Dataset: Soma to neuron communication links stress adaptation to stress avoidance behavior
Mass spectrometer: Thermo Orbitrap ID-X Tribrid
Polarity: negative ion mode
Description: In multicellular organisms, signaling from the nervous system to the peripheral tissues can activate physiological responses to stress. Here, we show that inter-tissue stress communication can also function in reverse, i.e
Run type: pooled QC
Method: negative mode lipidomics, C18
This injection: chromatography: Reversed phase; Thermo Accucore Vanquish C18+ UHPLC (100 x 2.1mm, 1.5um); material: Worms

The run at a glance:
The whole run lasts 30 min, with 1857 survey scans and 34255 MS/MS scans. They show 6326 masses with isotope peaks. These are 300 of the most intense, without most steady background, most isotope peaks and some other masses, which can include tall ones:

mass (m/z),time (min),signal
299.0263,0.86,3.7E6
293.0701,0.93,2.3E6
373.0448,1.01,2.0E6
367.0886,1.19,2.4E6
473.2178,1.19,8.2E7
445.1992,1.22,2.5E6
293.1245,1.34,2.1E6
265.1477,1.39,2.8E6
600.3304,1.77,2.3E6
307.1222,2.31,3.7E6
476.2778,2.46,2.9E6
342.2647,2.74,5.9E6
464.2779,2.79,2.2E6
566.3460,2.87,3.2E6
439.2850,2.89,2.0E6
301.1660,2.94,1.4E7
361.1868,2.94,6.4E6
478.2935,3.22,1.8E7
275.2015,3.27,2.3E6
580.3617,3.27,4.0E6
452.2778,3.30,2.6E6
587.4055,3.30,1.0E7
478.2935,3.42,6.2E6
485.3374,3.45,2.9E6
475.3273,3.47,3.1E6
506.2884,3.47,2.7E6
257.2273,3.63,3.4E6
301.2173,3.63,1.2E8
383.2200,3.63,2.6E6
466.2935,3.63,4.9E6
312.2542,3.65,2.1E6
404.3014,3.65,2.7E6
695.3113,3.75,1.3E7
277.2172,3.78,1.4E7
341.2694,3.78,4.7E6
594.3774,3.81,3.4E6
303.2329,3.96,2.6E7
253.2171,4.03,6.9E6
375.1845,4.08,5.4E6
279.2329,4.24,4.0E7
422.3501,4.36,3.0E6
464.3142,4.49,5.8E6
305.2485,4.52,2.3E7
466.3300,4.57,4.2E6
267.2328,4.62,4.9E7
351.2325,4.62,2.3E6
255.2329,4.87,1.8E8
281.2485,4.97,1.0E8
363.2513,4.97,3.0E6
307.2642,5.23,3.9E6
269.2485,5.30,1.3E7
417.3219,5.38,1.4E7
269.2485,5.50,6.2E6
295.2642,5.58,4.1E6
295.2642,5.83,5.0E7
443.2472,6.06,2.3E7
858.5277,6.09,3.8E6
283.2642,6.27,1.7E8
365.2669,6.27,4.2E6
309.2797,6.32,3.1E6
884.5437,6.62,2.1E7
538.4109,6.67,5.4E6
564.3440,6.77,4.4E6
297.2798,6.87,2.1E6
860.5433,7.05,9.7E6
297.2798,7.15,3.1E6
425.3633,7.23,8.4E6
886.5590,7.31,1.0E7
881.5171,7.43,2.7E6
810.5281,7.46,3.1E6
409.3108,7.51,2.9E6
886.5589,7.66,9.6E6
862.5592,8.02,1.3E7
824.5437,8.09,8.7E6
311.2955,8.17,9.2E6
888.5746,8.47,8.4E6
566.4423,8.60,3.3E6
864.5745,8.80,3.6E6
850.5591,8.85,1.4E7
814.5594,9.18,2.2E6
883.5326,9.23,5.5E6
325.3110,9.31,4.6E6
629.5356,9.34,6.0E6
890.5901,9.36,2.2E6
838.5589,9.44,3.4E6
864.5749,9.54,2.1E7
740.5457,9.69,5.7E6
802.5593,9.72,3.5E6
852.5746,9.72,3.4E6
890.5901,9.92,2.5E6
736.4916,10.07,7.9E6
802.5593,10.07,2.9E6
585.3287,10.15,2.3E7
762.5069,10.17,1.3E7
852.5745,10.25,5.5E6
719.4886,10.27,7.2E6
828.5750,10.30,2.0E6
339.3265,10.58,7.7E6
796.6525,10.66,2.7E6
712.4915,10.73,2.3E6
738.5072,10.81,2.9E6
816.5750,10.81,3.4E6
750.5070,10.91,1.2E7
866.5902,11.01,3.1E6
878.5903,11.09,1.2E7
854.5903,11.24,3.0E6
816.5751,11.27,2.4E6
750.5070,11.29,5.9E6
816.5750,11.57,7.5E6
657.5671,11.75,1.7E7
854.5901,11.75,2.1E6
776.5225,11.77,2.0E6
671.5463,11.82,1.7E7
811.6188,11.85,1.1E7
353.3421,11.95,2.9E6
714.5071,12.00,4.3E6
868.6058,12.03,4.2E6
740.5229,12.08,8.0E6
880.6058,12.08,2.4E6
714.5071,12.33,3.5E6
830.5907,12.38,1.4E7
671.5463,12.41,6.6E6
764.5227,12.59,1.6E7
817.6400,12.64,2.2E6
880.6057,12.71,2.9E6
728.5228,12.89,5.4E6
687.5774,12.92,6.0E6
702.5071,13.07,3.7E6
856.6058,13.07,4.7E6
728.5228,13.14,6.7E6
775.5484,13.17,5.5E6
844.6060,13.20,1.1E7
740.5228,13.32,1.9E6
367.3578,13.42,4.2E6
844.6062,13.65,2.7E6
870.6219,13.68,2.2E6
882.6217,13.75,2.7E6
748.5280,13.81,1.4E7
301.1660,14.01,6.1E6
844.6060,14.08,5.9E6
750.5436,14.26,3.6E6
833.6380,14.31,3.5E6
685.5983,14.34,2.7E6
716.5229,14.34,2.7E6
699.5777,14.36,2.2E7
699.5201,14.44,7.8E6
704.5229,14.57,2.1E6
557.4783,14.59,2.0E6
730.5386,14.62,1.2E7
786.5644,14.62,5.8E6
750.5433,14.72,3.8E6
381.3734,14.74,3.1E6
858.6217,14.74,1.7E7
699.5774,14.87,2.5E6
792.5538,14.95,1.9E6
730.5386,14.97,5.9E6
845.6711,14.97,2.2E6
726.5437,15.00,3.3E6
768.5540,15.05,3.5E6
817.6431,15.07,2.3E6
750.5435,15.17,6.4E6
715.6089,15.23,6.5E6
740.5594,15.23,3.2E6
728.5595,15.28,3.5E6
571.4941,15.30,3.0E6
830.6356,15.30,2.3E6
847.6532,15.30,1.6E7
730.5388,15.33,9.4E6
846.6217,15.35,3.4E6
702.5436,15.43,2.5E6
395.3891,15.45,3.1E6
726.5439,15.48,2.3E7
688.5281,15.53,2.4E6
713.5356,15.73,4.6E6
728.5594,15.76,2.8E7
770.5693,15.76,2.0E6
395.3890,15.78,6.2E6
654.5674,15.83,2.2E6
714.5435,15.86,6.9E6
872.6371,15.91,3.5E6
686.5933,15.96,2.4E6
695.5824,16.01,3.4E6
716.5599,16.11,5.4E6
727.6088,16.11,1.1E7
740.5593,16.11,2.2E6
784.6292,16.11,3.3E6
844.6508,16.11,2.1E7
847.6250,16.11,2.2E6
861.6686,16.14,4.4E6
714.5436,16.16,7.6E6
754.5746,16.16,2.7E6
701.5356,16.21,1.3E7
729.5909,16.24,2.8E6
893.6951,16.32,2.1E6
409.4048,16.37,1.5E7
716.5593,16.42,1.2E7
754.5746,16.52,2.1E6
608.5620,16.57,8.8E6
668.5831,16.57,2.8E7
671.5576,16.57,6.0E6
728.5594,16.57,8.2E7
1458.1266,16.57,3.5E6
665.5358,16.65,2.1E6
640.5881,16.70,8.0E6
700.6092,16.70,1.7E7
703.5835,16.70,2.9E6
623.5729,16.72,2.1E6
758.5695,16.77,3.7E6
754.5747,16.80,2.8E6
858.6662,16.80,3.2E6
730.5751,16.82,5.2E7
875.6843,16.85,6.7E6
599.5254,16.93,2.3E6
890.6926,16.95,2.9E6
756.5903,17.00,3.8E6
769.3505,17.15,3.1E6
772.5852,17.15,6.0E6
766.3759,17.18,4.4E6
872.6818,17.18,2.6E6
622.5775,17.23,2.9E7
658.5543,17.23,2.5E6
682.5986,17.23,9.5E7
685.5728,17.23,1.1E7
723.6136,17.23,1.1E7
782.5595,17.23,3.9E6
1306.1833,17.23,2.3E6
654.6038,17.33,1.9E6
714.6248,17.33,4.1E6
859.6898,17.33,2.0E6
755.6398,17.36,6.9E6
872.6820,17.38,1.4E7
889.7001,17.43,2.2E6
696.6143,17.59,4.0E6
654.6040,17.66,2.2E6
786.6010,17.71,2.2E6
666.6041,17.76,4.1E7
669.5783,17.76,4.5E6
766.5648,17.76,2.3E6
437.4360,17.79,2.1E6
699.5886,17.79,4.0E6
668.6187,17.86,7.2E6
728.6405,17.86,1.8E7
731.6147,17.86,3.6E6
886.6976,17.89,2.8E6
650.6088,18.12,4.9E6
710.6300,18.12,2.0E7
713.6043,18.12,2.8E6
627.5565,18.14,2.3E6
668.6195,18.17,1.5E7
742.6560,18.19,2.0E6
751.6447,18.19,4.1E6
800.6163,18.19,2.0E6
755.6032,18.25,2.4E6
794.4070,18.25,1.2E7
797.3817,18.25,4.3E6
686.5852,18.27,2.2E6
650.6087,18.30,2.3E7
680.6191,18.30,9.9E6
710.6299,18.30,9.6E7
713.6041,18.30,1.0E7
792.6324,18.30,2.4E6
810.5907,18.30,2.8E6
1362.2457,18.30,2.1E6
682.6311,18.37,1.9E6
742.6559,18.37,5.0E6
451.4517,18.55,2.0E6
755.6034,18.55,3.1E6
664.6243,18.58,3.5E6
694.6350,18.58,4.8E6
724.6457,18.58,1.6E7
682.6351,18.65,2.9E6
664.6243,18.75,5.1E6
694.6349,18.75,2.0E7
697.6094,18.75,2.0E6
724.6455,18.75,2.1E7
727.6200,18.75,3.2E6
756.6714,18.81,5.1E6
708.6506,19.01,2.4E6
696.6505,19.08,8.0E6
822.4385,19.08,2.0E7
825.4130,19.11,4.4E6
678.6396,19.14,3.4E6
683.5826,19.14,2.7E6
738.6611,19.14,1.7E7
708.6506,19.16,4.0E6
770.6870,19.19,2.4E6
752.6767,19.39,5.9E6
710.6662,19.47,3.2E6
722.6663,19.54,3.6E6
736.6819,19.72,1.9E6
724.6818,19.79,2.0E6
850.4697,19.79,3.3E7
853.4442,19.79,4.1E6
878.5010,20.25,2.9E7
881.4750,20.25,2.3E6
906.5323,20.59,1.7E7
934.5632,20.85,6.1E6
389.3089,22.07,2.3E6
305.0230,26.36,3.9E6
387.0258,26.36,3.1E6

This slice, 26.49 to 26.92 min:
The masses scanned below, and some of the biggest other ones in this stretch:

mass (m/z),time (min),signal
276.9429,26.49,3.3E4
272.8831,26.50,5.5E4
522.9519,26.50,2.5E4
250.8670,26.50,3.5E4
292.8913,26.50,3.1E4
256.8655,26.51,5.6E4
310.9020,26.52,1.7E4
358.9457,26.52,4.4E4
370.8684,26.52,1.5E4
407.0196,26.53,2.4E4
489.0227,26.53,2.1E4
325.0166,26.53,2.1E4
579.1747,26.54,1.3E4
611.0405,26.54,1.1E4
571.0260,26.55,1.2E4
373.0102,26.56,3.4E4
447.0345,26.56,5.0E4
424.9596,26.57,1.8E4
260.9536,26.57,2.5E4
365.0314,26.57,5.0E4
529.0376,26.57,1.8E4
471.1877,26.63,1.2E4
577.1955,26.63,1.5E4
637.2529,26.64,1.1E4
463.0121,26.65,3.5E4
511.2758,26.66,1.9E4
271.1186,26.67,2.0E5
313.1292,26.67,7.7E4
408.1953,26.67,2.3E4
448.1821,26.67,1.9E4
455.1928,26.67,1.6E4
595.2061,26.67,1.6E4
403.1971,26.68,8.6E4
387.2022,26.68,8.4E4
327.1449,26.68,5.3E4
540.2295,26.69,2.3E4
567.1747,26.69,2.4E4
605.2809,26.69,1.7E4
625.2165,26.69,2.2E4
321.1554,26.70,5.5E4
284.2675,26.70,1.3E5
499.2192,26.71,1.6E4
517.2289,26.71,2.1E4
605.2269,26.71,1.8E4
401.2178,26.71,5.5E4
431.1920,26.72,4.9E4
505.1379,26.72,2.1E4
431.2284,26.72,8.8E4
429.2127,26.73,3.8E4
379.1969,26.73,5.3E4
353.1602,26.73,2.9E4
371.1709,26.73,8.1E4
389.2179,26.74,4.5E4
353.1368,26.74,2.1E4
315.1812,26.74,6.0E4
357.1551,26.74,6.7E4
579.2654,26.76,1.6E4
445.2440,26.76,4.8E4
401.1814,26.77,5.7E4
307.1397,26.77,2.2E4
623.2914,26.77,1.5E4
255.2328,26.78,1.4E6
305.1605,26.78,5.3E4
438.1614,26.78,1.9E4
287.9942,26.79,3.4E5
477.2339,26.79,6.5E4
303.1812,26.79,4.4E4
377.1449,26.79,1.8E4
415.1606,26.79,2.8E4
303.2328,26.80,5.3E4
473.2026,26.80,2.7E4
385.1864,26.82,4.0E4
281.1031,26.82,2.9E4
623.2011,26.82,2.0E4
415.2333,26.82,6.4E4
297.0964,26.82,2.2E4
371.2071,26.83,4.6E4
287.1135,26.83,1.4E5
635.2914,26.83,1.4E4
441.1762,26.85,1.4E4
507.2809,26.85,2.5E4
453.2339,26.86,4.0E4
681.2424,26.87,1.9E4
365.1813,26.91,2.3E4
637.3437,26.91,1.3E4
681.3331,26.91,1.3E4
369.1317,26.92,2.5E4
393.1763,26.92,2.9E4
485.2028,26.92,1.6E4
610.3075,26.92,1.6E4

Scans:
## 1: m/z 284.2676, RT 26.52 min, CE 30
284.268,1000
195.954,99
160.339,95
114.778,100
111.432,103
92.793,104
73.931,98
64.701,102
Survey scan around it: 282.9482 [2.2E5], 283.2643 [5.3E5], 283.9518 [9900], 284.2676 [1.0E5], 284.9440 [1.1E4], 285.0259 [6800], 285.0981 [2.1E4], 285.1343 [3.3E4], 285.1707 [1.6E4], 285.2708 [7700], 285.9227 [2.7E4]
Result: Tentative composition C18H35O2-. The selected precursor is its M+1 isotope peak.

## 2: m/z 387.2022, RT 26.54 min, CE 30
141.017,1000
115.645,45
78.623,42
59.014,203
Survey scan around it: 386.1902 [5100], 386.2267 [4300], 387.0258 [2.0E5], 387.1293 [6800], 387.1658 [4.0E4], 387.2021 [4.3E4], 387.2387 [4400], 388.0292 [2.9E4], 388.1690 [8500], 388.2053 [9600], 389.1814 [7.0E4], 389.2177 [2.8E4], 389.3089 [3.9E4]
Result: Tentative composition C19H31O8-. This scan alone may not settle the call. Some main peaks are unassigned, so the spectrum may be mixed. The spectrum may be mixed.

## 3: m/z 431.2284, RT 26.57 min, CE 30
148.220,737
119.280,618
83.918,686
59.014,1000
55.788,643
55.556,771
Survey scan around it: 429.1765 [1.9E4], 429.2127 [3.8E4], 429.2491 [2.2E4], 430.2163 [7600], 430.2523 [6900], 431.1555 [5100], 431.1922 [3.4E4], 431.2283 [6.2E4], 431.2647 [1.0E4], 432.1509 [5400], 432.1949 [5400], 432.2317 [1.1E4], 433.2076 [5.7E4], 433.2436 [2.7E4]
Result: Tentative composition C21H35O9-. This scan alone may not settle the call. Some main peaks are unassigned, so the spectrum may be mixed.

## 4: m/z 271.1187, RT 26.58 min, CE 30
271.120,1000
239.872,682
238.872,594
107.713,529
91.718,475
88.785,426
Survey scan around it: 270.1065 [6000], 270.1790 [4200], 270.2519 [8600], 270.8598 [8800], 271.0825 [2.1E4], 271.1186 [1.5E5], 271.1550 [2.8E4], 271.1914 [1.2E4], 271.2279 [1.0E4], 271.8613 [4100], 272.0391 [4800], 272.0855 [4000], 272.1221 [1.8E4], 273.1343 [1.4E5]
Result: Ion formula C13H19O6-; adduct and structure open. This scan alone may not settle the call. Some main peaks are unassigned, so the spectrum may be mixed.

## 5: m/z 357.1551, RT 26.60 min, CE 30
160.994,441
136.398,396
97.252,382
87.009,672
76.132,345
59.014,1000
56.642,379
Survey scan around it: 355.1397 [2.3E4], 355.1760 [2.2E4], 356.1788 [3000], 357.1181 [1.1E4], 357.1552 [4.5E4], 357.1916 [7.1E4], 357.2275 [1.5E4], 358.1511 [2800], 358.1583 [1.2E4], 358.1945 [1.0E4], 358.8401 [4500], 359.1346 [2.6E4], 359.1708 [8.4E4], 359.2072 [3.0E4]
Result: Tentative composition C17H25O8-. Some main peaks are unassigned, so the spectrum may be mixed. The spectrum may be mixed.

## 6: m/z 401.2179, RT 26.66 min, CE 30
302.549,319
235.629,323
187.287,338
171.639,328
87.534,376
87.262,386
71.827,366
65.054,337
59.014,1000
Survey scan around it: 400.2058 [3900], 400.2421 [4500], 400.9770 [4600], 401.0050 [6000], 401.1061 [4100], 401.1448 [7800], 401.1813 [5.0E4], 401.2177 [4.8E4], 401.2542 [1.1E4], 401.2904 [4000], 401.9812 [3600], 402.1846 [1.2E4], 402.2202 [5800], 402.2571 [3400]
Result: Ion formula C20H33O8-; adduct and structure open. This scan alone may not settle the call. Some main peaks are unassigned, so the spectrum may be mixed. The spectrum may be mixed.

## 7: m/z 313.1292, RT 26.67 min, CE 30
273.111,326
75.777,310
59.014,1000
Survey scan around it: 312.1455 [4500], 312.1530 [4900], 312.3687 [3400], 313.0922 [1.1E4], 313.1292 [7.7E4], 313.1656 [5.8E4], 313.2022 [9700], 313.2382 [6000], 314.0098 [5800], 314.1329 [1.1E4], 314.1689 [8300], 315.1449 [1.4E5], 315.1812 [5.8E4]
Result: Tentative composition C15H21O7-. This scan alone may not settle the call. The spectrum may be mixed.
Peaks:
m/z 59.014 C2H3O2-

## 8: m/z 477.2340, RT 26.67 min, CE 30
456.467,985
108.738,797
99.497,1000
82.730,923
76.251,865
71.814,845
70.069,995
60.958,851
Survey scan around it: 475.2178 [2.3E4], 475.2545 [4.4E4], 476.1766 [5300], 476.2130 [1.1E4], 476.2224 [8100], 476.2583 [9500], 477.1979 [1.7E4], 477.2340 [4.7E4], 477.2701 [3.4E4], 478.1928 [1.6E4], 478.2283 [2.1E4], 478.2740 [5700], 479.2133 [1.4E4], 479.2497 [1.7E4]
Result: Tentative composition C22H37O11-. This scan alone may not settle the call. Some main peaks are unassigned, so the spectrum may be mixed. The spectrum may be mixed.

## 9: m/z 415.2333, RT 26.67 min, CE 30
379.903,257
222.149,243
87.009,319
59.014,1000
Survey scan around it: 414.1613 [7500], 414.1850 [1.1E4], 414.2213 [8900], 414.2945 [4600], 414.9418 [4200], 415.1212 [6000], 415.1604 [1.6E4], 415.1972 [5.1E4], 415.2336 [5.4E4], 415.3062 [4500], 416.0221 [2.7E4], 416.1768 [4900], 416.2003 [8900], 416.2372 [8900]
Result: C21H35O8-; most likely C20H34O6 as [M+HCOO]-. No structure assigned. The spectrum may be mixed.
Peaks:
m/z 59.014 C2H3O2-
m/z 87.009 C3H3O3-
Candidates for C20H34O6 [M+HCOO]-, with the chance of each:
Platenolide II, CCC1CC(C)C(O)C=CC=CCC(C)OC(=O)CC(O)C(OC)C1O 0.29
something else 0.71

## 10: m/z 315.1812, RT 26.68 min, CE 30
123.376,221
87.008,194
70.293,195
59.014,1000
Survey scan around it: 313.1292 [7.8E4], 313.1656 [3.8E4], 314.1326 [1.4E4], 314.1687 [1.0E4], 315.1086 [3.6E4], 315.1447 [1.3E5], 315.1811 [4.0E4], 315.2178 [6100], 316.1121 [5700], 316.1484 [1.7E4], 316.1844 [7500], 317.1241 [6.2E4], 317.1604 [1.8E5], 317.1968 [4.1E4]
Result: Ion formula C16H27O6-; adduct and structure open. The spectrum may be mixed.
Peaks:
m/z 59.014 C2H3O2-
m/z 87.008 C3H3O3-

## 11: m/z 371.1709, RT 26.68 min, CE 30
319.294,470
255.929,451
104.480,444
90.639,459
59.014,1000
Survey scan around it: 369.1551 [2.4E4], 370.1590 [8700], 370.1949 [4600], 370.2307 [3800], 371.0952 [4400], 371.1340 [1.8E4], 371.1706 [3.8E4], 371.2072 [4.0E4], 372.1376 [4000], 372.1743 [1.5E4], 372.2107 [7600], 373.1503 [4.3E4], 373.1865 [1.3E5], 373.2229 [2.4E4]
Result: Tentative composition C18H27O8-. Some main peaks are unassigned, so the spectrum may be mixed. The spectrum may be mixed.

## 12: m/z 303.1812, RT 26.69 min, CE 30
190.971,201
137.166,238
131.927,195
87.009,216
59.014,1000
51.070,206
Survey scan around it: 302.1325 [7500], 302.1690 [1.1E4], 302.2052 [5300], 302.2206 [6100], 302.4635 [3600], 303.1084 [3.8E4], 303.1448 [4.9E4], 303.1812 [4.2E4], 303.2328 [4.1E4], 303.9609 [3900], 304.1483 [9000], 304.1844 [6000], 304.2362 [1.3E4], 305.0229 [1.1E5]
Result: Tentative composition C15H27O6-. The spectrum may be mixed.
Peaks:
m/z 59.014 C2H3O2-
m/z 87.009 C3H3O3-

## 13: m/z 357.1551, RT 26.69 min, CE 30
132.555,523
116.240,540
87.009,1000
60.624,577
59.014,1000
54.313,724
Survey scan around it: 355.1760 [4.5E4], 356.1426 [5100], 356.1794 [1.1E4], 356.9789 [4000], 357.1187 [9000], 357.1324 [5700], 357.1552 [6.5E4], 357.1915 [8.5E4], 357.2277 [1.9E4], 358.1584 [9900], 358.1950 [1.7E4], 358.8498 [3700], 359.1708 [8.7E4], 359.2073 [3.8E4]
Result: Ion formula C17H25O8-; adduct and structure open. Some main peaks are unassigned, so the spectrum may be mixed. The spectrum may be mixed.

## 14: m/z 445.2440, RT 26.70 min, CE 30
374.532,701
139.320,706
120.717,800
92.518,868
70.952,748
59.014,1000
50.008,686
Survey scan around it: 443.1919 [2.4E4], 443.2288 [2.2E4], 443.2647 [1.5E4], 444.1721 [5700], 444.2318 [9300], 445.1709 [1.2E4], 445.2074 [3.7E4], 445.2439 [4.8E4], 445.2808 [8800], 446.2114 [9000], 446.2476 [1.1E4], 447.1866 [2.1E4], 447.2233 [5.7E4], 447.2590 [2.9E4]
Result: Tentative composition C22H37O9-. This scan alone may not settle the call. Some main peaks are unassigned, so the spectrum may be mixed. The spectrum may be mixed.

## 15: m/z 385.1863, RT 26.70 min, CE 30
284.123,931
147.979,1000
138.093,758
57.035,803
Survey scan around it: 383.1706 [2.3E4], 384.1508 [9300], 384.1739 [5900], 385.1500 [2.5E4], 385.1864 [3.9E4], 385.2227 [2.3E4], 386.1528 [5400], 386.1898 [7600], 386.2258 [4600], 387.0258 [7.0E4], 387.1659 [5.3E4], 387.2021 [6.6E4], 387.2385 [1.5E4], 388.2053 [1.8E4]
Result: Tentative composition C19H29O8-. Some main peaks are unassigned, so the spectrum may be mixed. The spectrum may be mixed.

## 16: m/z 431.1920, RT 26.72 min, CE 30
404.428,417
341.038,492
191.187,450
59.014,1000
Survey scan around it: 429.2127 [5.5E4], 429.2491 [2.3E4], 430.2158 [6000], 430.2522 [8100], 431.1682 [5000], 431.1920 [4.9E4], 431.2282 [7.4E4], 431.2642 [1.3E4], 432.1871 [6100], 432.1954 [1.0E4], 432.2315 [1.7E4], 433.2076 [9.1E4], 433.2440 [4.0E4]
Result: Tentative composition C20H31O10-. This scan alone may not settle the call. Some main peaks are unassigned, so the spectrum may be mixed. The spectrum may be mixed.

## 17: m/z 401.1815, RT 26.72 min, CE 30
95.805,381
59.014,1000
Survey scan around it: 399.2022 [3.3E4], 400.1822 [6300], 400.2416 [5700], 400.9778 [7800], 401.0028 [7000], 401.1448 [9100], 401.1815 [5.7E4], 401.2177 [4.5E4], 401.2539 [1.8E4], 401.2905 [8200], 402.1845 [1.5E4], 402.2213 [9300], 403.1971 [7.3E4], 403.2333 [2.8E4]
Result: Ion formula C19H29O9-; adduct and structure open. This scan alone may not settle the call. The spectrum may be mixed.
Peaks:
m/z 59.014 C2H3O2-

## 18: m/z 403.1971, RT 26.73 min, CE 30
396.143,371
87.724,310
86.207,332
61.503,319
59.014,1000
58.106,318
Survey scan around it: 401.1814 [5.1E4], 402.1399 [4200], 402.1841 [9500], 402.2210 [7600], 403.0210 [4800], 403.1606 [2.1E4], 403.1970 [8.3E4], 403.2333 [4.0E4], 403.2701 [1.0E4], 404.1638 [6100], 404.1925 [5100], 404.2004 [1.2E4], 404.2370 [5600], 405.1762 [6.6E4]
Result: Ion formula C19H31O9-; adduct and structure open. This scan alone may not settle the call. Some main peaks are unassigned, so the spectrum may be mixed.

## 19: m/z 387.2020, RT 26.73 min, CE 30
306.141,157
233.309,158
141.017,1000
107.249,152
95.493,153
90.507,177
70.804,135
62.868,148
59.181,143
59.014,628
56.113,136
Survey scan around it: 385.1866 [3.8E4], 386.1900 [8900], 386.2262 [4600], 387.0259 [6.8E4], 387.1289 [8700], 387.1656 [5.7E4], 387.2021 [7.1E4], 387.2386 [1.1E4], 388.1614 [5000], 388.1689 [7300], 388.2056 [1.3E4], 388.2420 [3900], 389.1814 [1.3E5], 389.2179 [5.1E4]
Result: Tentative composition C19H31O8-. This scan alone may not settle the call. Some main peaks are unassigned, so the spectrum may be mixed. The spectrum may be mixed.

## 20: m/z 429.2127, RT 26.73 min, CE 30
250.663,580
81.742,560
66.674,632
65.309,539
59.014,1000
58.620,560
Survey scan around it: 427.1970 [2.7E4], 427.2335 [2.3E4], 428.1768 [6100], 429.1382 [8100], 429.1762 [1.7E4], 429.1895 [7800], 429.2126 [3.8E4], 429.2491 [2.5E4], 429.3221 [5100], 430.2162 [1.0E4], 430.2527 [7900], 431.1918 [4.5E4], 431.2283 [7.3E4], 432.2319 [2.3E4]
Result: Tentative composition C21H33O9-. This scan alone may not settle the call. Some main peaks are unassigned, so the spectrum may be mixed. The spectrum may be mixed.

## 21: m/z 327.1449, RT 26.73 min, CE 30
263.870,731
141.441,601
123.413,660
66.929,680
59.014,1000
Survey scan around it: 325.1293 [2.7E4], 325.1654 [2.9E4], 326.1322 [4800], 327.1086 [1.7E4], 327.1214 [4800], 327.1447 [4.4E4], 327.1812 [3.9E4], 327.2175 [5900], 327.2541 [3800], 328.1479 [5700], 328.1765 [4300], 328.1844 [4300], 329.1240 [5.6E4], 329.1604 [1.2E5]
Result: Tentative composition C16H23O7-. This scan alone may not settle the call. Some main peaks are unassigned, so the spectrum may be mixed. The spectrum may be mixed.

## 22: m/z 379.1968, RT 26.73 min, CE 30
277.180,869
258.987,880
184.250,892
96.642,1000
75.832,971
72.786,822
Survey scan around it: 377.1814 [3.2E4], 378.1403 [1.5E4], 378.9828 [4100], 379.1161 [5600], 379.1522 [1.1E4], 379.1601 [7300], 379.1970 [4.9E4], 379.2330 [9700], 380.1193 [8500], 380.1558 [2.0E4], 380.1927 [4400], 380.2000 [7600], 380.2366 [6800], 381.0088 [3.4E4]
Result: Tentative composition C17H31O9-. This scan alone may not settle the call. Some main peaks are unassigned, so the spectrum may be mixed.

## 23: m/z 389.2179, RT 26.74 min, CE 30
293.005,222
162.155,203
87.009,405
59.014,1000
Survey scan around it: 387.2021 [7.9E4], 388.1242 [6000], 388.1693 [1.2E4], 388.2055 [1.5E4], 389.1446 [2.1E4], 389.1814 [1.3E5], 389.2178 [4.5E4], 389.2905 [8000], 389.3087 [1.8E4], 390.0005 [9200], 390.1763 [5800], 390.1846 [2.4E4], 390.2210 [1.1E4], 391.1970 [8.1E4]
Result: Tentative composition C19H33O8-. This scan alone may not settle the call. The spectrum may be mixed.
Peaks:
m/z 59.014 C2H3O2-
m/z 87.009 C3H3O3-

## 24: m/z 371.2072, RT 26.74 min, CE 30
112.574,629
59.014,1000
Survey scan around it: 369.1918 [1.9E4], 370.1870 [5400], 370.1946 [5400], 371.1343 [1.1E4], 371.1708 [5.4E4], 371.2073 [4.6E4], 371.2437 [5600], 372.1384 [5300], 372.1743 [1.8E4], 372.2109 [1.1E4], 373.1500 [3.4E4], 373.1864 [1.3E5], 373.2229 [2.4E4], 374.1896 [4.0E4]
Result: Ion formula C19H31O7-; adduct and structure open. This scan alone may not settle the call. The spectrum may be mixed.
Peaks:
m/z 59.014 C2H3O2-

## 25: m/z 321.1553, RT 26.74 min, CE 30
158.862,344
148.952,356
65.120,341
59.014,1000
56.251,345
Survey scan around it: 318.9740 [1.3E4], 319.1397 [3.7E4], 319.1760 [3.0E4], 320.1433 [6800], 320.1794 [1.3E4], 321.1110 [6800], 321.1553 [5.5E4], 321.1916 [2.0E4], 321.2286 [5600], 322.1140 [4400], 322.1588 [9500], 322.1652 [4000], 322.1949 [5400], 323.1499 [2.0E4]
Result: Tentative composition C14H25O8-. Some main peaks are unassigned, so the spectrum may be mixed.

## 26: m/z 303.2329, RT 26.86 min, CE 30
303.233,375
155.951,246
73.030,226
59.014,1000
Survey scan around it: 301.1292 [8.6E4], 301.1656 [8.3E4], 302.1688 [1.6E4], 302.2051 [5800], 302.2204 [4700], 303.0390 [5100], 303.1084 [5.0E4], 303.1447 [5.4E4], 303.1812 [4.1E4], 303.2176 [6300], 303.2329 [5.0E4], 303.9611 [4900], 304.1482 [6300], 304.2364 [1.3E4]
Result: Ion formula C20H31O2-; adduct and structure open. This scan alone may not settle the call. The spectrum may be mixed.
Peaks:
m/z 59.014 C2H3O2-
m/z 73.030 C3H5O2-
m/z 303.233 precursor

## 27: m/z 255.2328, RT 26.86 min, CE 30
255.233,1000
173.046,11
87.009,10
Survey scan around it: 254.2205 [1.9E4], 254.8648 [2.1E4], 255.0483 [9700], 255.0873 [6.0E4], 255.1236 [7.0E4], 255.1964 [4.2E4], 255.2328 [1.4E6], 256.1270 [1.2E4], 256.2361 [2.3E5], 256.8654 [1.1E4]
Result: Ion formula C16H31O2-; adduct and structure open. This scan alone may not settle the call.

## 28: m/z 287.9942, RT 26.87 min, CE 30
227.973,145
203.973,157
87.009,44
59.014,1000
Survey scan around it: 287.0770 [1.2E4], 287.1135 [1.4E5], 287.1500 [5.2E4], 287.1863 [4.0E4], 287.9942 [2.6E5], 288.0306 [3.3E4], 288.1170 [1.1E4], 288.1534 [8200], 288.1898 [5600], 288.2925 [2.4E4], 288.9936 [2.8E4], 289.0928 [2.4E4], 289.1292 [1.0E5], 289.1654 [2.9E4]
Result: Losses from the precursor: C2H4O2 to 227.973. Candidate ion formulas, none certain: C8H8N3O5P2-, score 0.50; C10H8Cl2N3O3-, score 0.33; C6H11NO8PS-, score 0.09. If right, neutral C8H9N3O5P2, [M-H]-. Under C8H8N3O5P2-: assigned ions: 227.973 C6H4N3O3P2-, 203.973 C4H4N3O3P2-, 59.014 C2H3O2-.

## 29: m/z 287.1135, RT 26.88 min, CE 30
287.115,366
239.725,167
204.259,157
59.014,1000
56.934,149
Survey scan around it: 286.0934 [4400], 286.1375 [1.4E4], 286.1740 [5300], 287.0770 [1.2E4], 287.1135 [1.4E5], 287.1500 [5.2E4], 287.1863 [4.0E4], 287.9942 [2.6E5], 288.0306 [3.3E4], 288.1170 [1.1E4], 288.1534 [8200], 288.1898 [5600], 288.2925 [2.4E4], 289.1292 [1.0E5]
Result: Tentative composition C13H19O7-.
Peaks:
m/z 59.014 C2H3O2-
m/z 287.115 precursor

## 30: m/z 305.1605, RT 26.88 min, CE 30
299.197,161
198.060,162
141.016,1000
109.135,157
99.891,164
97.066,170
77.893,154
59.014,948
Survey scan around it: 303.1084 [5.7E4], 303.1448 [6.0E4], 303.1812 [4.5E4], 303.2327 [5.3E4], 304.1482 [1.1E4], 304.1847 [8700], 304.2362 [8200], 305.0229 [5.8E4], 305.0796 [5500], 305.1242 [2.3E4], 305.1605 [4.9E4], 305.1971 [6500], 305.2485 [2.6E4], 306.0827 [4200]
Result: Tentative composition C14H25O7-. Another ion of the same compound would help confirm this. Some main peaks are unassigned, so the spectrum may be mixed. The spectrum may be mixed.

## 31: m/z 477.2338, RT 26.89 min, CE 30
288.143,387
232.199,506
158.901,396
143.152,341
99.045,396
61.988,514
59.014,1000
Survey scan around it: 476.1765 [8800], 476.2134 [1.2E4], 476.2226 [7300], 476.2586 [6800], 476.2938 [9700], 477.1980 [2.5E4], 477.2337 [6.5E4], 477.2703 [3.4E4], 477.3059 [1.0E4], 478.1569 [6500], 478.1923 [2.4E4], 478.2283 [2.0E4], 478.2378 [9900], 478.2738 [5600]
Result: Tentative composition C22H37O11-. This scan alone may not settle the call. The spectrum may be mixed.

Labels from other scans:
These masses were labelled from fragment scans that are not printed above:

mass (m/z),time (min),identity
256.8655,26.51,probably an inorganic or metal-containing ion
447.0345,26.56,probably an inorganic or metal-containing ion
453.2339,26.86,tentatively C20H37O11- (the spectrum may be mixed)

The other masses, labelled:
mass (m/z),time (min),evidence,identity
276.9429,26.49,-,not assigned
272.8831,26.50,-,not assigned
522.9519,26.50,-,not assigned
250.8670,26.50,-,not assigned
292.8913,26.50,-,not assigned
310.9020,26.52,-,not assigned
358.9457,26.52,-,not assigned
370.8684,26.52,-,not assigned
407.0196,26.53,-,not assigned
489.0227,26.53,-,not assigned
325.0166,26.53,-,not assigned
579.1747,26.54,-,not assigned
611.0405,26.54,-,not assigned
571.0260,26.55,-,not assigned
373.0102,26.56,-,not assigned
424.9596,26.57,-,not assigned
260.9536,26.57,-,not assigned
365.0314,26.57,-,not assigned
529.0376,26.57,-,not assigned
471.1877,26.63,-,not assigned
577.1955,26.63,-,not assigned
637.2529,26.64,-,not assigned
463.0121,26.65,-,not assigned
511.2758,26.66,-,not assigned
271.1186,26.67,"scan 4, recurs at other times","probably C13H19O6- (the spectrum may be mixed) (perhaps background, or a peak's tail)"
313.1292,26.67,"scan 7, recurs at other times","tentatively C15H21O7- (the spectrum may be mixed) (perhaps background, or a peak's tail)"
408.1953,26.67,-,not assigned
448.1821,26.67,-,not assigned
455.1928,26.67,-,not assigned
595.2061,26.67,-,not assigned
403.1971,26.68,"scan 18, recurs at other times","probably C19H31O9- (the spectrum may be mixed) (perhaps background, or a peak's tail)"
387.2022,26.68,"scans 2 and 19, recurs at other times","tentatively C19H31O8- (the spectrum may be mixed) (perhaps background, or a peak's tail)"
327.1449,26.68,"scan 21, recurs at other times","tentatively C16H23O7- (the spectrum may be mixed) (perhaps background, or a peak's tail)"
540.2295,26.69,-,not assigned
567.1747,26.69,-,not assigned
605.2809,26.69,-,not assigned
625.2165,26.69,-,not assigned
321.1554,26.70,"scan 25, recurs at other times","tentatively C14H25O8- (the spectrum may be mixed) (perhaps background, or a peak's tail)"
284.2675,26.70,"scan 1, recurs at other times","perhaps an isotope peak of C18H35O2- (perhaps background, or a peak's tail)"
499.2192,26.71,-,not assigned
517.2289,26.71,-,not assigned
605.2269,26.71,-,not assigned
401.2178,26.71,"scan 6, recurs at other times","probably C20H33O8- (the spectrum may be mixed) (perhaps background, or a peak's tail)"
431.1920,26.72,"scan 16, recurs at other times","tentatively C20H31O10- (the spectrum may be mixed) (perhaps background, or a peak's tail)"
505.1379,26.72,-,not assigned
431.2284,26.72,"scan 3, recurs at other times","tentatively C21H35O9- (the spectrum may be mixed) (perhaps background, or a peak's tail)"
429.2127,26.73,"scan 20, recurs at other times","tentatively C21H33O9- (the spectrum may be mixed) (perhaps background, or a peak's tail)"
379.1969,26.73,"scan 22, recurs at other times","tentatively C17H31O9- (the spectrum may be mixed) (perhaps background, or a peak's tail)"
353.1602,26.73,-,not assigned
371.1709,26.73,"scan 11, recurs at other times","tentatively C18H27O8- (the spectrum may be mixed) (perhaps background, or a peak's tail)"
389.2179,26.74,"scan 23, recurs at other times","tentatively C19H33O8- (the spectrum may be mixed) (perhaps background, or a peak's tail)"
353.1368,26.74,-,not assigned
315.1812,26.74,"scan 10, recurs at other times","C16H27O6- (the spectrum may be mixed) (perhaps background, or a peak's tail)"
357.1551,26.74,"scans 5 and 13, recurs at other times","tentatively C17H25O8- (the spectrum may be mixed) (perhaps background, or a peak's tail)"
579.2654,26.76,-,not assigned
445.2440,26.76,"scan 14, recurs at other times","tentatively C22H37O9- (the spectrum may be mixed) (perhaps background, or a peak's tail)"
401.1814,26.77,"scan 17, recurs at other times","probably C19H29O9- (the spectrum may be mixed) (perhaps background, or a peak's tail)"
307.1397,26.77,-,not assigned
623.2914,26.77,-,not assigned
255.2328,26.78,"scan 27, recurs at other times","probably C16H31O2- (perhaps background, or a peak's tail)"
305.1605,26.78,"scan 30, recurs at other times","tentatively C14H25O7- (the spectrum may be mixed) (perhaps background, or a peak's tail)"
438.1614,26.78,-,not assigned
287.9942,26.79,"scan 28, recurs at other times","not assigned (perhaps background, or a peak's tail)"
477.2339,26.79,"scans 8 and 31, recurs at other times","tentatively C22H37O11- (the spectrum may be mixed) (perhaps background, or a peak's tail)"
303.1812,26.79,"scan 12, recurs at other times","tentatively C15H27O6- (the spectrum may be mixed) (perhaps background, or a peak's tail)"
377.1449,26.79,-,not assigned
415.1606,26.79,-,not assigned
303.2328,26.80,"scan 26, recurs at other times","probably C20H31O2- (the spectrum may be mixed) (perhaps background, or a peak's tail)"
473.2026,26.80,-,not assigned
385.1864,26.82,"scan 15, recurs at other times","tentatively C19H29O8- (the spectrum may be mixed) (perhaps background, or a peak's tail)"
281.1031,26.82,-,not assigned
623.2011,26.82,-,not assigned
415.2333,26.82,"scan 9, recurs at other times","probably C20H34O6 [M+HCOO]- (the spectrum may be mixed) (perhaps background, or a peak's tail)"
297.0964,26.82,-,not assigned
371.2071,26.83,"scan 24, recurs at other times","probably C19H31O7- (the spectrum may be mixed) (perhaps background, or a peak's tail)"
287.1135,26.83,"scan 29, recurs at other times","tentatively C13H19O7- (perhaps background, or a peak's tail)"
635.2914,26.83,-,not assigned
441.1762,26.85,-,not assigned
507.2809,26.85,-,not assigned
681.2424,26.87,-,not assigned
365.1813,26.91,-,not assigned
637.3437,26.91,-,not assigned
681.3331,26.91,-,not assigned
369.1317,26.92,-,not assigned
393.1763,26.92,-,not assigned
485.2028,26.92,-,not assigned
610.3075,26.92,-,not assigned